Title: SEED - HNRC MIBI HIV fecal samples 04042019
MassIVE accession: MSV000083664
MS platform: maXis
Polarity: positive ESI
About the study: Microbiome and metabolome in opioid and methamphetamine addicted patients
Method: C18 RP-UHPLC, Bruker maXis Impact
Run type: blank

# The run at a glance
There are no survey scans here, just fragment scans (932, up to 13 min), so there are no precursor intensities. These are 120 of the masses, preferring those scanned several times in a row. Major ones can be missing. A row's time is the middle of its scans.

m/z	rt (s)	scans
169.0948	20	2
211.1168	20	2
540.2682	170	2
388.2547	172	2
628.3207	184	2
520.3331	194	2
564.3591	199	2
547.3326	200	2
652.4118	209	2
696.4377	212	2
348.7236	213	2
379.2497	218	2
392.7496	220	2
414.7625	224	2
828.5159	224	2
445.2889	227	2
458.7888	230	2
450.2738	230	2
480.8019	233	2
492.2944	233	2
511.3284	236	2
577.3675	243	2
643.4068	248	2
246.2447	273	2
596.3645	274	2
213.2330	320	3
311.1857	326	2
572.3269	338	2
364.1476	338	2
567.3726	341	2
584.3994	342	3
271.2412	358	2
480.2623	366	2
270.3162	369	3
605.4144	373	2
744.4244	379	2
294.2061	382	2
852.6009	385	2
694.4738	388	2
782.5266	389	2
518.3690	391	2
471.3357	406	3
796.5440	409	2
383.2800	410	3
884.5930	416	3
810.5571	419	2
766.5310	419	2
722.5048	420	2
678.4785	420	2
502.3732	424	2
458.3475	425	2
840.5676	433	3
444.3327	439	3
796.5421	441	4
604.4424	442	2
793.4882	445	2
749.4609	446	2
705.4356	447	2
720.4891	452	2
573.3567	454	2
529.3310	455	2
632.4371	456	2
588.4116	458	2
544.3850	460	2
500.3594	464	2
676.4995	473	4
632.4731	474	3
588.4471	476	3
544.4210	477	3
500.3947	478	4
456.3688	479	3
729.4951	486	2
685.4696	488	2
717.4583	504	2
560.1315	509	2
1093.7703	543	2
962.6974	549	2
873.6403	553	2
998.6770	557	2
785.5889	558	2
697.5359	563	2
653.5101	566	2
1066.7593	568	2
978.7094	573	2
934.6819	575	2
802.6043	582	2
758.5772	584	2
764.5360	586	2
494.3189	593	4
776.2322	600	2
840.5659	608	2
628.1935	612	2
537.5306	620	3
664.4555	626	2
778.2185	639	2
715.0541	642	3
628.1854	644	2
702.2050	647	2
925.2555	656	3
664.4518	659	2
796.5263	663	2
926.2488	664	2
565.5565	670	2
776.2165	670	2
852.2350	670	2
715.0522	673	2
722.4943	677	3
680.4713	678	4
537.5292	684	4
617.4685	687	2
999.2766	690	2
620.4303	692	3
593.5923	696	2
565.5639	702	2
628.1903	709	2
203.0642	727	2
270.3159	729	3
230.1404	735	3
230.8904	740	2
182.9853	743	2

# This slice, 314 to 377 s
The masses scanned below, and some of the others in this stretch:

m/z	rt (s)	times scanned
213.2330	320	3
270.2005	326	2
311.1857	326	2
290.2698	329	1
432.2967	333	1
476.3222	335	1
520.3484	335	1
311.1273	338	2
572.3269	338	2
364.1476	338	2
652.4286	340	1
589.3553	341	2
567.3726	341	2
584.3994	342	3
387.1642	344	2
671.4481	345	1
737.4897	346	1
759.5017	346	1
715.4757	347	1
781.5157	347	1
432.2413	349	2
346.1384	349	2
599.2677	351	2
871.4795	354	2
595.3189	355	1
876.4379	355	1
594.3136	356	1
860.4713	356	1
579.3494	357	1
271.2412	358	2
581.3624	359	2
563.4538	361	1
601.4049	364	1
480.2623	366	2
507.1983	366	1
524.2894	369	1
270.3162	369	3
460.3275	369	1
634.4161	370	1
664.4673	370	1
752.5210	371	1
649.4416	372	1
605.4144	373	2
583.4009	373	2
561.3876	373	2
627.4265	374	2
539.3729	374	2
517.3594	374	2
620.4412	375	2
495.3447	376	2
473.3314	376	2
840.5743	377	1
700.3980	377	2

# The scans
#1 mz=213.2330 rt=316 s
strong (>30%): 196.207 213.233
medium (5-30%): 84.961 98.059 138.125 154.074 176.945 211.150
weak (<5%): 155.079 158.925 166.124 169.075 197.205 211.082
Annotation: Best ion formula, uncertain: C13H29N2+.

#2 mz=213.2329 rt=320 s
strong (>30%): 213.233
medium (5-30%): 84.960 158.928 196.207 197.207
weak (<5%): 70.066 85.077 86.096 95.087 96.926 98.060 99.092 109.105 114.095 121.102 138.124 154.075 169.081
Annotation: Ranked ion formulas (unconfirmed): C13H29N2+ 0.78. If right, neutral C13H28N2, [M+H]+. If C13H29N2+: assigned ions: 196.207 C13H26N+, 99.092 C5H11N2+, 86.096 C5H12N+, 85.077 C4H9N2+, 70.066 C4H8N+. Losses from the precursor: NH3 to 196.207.

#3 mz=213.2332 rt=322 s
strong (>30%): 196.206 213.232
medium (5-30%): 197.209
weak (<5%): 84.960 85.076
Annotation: Ion C13H29N2+, likely [M+H]+ of C13H28N2; structure open.
Peak formulas, by exact mass: 85.076 C4H9N2+; 196.206 C13H26N+; 213.232 C13H29N2+ precursor

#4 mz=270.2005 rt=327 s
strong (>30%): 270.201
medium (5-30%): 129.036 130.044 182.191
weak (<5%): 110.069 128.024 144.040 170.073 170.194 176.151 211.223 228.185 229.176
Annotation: Ranked ion formulas (unconfirmed): C14H28N3S+ 0.18.

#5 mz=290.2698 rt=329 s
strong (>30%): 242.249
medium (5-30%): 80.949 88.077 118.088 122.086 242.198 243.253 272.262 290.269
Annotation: Ranked ion formulas (unconfirmed): C16H36NO3+ 0.61. If right, neutral C16H35NO3, [M+H]+. If C16H36NO3+: peaks explained: 242.249 C15H32NO+, 88.077 C4H10NO+.

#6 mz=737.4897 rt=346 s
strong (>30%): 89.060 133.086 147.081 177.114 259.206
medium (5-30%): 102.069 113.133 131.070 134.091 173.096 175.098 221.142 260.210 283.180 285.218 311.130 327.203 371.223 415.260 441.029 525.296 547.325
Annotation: Fragments with one fitting formula: 113.133 C8H17+, 89.060 C4H9O2+. Often a marker: 89.060 (polyethylene glycol unit); isomers are possible.

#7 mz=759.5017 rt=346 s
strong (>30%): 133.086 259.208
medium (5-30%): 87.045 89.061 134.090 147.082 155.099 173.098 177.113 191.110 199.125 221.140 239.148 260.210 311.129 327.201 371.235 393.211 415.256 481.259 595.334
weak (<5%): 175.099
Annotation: Fragments with one fitting formula: 89.061 C4H9O2+, 87.045 C4H7O2+. Often a marker: 89.061 (polyethylene glycol unit); isomers are possible.

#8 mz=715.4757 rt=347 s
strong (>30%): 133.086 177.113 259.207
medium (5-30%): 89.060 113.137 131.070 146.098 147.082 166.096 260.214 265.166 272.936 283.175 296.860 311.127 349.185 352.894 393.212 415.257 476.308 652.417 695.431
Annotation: Fragments with one fitting formula: 146.098 C10H12N+, 89.060 C4H9O2+. Often a marker: 89.060 (polyethylene glycol unit); isomers are possible.

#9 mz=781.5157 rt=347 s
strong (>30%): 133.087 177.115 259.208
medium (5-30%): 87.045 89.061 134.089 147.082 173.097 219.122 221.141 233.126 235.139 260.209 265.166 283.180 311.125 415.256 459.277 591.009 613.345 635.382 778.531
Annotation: Fragments with one fitting formula: 89.061 C4H9O2+, 87.045 C4H7O2+. Often a marker: 89.061 (polyethylene glycol unit); isomers are possible.

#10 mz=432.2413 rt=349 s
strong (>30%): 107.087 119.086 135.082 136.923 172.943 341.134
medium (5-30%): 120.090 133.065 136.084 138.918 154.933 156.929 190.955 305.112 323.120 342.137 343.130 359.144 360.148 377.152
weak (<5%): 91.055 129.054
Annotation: Best ion formula, uncertain: C24H34NO6+. Much of the strong signal is not assigned to this ion.

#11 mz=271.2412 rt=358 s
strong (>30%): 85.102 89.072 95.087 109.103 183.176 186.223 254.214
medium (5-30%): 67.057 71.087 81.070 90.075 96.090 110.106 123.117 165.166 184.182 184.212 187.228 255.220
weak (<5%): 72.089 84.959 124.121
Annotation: Best ion formula, uncertain: C20H31+. May be an in-source fragment.

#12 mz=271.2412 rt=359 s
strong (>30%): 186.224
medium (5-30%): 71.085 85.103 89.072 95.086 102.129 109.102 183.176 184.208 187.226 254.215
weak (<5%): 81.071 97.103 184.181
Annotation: Fragments with one fitting formula: 109.102 C8H13+, 102.129 C6H16N+, 95.086 C7H11+, 85.103 C6H13+, 71.085 C5H11+.

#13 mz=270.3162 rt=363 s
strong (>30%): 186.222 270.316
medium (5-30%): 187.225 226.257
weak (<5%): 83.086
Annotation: Composition C18H40N+; not identified further. Class: Organonitrogen compounds.
Peak formulas, by exact mass: 83.086 C6H11+; 186.222 C12H28N+; 270.316 C18H40N+ precursor

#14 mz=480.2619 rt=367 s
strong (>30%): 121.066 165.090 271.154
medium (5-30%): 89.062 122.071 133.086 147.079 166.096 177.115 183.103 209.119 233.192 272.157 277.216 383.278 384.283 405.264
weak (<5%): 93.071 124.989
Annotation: Ion C22H42NO8S+, likely [M+NH4]+ of C22H38O8S; structure open. Class: Benzene and substituted derivatives.
Candidates for C22H38O8S [M+NH4]+, with the chance of each: CC(C)(C)CC(C)(C)c1ccc(OCCOCCOCCOCCOS(=O)(=O)O)cc1 (in silico), p=0.22; none of these, p=0.78
Peak formulas, by exact mass: 93.071 C7H9+; 121.066 C8H9O+; 124.989 C2H5O4S+; 165.090 C10H13O2+; 183.103 C10H15O3+; 209.119 C12H17O3+; 233.192 C16H25O+; 271.154 C14H23O5+; 277.216 C18H29O2+; 383.278 C22H39O5+

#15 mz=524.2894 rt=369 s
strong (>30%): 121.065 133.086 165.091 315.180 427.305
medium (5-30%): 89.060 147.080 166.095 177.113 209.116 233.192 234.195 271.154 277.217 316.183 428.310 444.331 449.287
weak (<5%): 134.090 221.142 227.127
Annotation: Ion C24H46NO9S+, likely [M+NH4]+ of C24H42O9S; structure open. Class: Benzene and substituted derivatives. A better scan would help confirm this.
Candidates for C24H42O9S [M+NH4]+, with the chance of each: CC(C)(C)CC(C)(C)c1ccc(OCCOCCOCCOCCOCCOS(=O)(=O)O)cc1 (in silico), p=0.19; none of these, p=0.81
Peak formulas, by exact mass: 89.060 C4H9O2+; 121.065 C8H9O+; 165.091 C10H13O2+; 209.116 C12H17O3+; 227.127 C12H19O4+; 233.192 C16H25O+; 277.217 C18H29O2+; 315.180 C16H27O6+; 427.305 C24H43O6+; 444.331 C24H46NO6+

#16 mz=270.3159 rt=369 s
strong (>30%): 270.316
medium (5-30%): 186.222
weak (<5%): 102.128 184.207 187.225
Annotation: Composition C18H40N+; not identified further. Class: Organonitrogen compounds.
Peak formulas, by exact mass: 102.128 C6H16N+; 184.207 C12H26N+; 186.222 C12H28N+; 270.316 C18H40N+ precursor

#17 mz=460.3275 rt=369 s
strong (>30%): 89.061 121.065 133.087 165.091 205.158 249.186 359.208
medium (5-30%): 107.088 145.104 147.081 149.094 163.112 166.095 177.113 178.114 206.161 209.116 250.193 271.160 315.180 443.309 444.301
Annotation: Ranked ion formulas (unconfirmed): C24H46NO7+ 0.56. If C24H46NO7+: peaks explained: 444.301 C23H42NO7+, 359.208 C18H31O7+, 315.180 C16H27O6+, 249.186 C16H25O2+, 205.158 C14H21O+, 165.091 C10H13O2+, 163.112 C11H15O+, 121.065 C8H9O+.

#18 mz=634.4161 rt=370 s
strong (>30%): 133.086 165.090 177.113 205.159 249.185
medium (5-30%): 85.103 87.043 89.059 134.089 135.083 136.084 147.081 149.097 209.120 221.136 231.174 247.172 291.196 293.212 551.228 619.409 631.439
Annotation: Fragments with one fitting formula: 89.059 C4H9O2+, 87.043 C4H7O2+. Often a marker: 89.059 (polyethylene glycol unit); isomers are possible.

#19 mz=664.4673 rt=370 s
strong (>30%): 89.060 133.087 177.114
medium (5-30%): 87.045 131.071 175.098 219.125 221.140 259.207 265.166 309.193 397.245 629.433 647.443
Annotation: Best ion formula, uncertain: C34H66NO11+.
Candidates for C34H62O11 [M+NH4]+, with the chance of each: Oxtoxynol-10, CC(C)(C)CC(C)(C)c1ccc(OCCOCCOCCOCCOCCOCCOCCOCCOCCOCCO)cc1, p=0.35; CCCCCCCCc1ccc(OCCOCCOCCOCCOCCOCCOCCOCCOCCOCCO)cc1, p=0.08; CCCCCCCCc1ccccc1OCCOCCOCCOCCOCCOCCOCCOCCOCCOCCO, p=0.06; CC(C)(C)c1ccc(OCCOCCOCCOCCOCCOCCOCCOCCOCCOCCO)c(C(C)(C)C)c1, p=0.06; CCCCCC(C)(C)c1ccc(OCCOCCOCCOCCOCCOCCOCCOCCOCCOCCO)cc1, p=0.05; none of these, p=0.40
Peak formulas, by exact mass: 87.045 C4H7O2+; 89.060 C4H9O2+; 175.098 C8H15O4+; 219.125 C10H19O5+; 259.207 C18H27O+; 265.166 C12H25O6+; 309.193 C14H29O7+; 397.245 C18H37O9+; 629.433 C34H61O10+; 647.443 C34H63O11+

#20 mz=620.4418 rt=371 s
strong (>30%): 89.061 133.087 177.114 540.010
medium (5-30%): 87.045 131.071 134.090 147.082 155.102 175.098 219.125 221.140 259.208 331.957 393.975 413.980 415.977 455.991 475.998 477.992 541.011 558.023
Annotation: Fragments with one fitting formula: 89.061 C4H9O2+, 87.045 C4H7O2+. Often a marker: 89.061 (polyethylene glycol unit); isomers are possible.

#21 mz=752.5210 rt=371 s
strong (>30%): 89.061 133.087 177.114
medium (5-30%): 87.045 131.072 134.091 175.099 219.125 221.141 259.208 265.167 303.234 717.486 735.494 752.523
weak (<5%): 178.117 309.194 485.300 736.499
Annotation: Best ion formula, uncertain: C38H74NO13+. A better scan would help confirm this.
Peak formulas, by exact mass: 87.045 C4H7O2+; 89.061 C4H9O2+; 259.208 C18H27O+; 265.167 C12H25O6+; 303.234 C20H31O2+; 309.194 C14H29O7+; 485.300 C22H45O11+; 717.486 C38H69O12+; 735.494 C38H71O13+; 752.523 C38H74NO13+ precursor

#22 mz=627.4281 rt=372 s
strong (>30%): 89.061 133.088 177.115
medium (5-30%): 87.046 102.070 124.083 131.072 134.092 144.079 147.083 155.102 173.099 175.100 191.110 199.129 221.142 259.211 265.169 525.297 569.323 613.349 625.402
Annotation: Best ion formula, uncertain: C32H59N4O8+. This spectrum alone may not be enough to confirm it.
Candidates for C32H58N4O8 [M+H]+, with the chance of each: COC(=O)CCCCC(=O)NCCCCCCNC(=O)CCCCC(=O)NCCCCCCNC(=O)CCCCC(=O)OC (in silico), p=0.10; none of these, p=0.90

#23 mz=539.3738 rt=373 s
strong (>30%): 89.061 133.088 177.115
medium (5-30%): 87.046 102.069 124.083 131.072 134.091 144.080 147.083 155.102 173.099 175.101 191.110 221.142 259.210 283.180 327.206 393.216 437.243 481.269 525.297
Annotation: Fragments with one fitting formula: 89.061 C4H9O2+. Often a marker: 89.061 (polyethylene glycol unit); isomers are possible.

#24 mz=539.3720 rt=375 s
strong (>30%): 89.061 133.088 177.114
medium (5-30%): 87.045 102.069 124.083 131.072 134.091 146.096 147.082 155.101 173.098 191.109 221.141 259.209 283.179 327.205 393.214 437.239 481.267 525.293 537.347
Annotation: Fragments with one fitting formula: 89.061 C4H9O2+, 87.045 C4H7O2+. Often a marker: 89.061 (polyethylene glycol unit); isomers are possible.

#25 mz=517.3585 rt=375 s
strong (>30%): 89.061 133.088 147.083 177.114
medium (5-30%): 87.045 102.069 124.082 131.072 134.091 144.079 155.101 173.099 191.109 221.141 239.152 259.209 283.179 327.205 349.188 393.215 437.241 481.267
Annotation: Fragments with one fitting formula: 89.061 C4H9O2+, 87.045 C4H7O2+. Often a marker: 89.061 (polyethylene glycol unit); isomers are possible.

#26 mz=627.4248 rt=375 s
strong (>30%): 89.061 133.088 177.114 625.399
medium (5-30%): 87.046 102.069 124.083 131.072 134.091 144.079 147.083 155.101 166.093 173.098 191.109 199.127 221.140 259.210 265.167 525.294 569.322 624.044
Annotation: Fragments with one fitting formula: 89.061 C4H9O2+, 87.046 C4H7O2+. Often a marker: 89.061 (polyethylene glycol unit); isomers are possible.

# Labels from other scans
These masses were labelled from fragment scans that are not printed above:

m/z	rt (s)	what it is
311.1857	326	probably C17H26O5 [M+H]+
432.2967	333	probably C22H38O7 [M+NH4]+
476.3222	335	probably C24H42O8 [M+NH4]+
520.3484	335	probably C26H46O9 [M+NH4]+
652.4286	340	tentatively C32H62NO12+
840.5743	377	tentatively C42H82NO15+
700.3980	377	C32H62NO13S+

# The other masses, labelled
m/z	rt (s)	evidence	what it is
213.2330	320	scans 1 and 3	probably C13H28N2 [M+H]+
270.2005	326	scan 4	unknown
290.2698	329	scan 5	unknown
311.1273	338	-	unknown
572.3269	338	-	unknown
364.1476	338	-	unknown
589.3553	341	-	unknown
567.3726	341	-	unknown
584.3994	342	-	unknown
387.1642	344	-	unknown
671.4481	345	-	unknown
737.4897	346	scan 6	unknown
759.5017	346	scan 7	unknown
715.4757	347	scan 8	unknown
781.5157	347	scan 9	unknown
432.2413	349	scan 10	tentatively C24H34NO6+ (the spectrum may be mixed)
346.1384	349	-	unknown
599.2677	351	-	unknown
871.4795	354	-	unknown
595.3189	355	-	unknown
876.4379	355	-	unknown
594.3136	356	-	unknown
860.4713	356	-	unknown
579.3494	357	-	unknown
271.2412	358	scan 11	tentatively C20H31+
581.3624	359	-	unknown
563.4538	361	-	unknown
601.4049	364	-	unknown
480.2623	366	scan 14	probably C22H38O8S [M+NH4]+
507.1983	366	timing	probably [M+2Na-H]+ of the molecule that gives 480.2623 (C22H38O8S)
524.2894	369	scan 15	probably C24H42O9S [M+NH4]+
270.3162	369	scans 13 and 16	C18H40N+
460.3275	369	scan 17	unknown
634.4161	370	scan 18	unknown
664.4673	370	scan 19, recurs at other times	tentatively C34H66NO11+ (perhaps background, or a peak's tail)
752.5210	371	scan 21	tentatively C38H74NO13+
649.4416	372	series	likely a PEG-type polymer or detergent, in a series with steps of C2H4O
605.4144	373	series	likely a PEG-type polymer or detergent, in a series with steps of C2H4O
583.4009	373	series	likely a PEG-type polymer or detergent, in a series with steps of C2H4O
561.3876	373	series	likely a PEG-type polymer or detergent, in a series with steps of C2H4O
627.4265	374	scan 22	tentatively C32H59N4O8+
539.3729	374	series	likely a PEG-type polymer or detergent, in a series with steps of C2H4O
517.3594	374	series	likely a PEG-type polymer or detergent, in a series with steps of C2H4O
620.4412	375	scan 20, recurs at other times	unknown (perhaps background, or a peak's tail)
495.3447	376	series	likely a PEG-type polymer or detergent, in a series with steps of C2H4O
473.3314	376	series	likely a PEG-type polymer or detergent, in a series with steps of C2H4O

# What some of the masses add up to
- At 366 s, 2 masses probably come from one molecule, C22H38O8S: 480.2623 [M+NH4]+ and 507.1983 [M+2Na-H]+.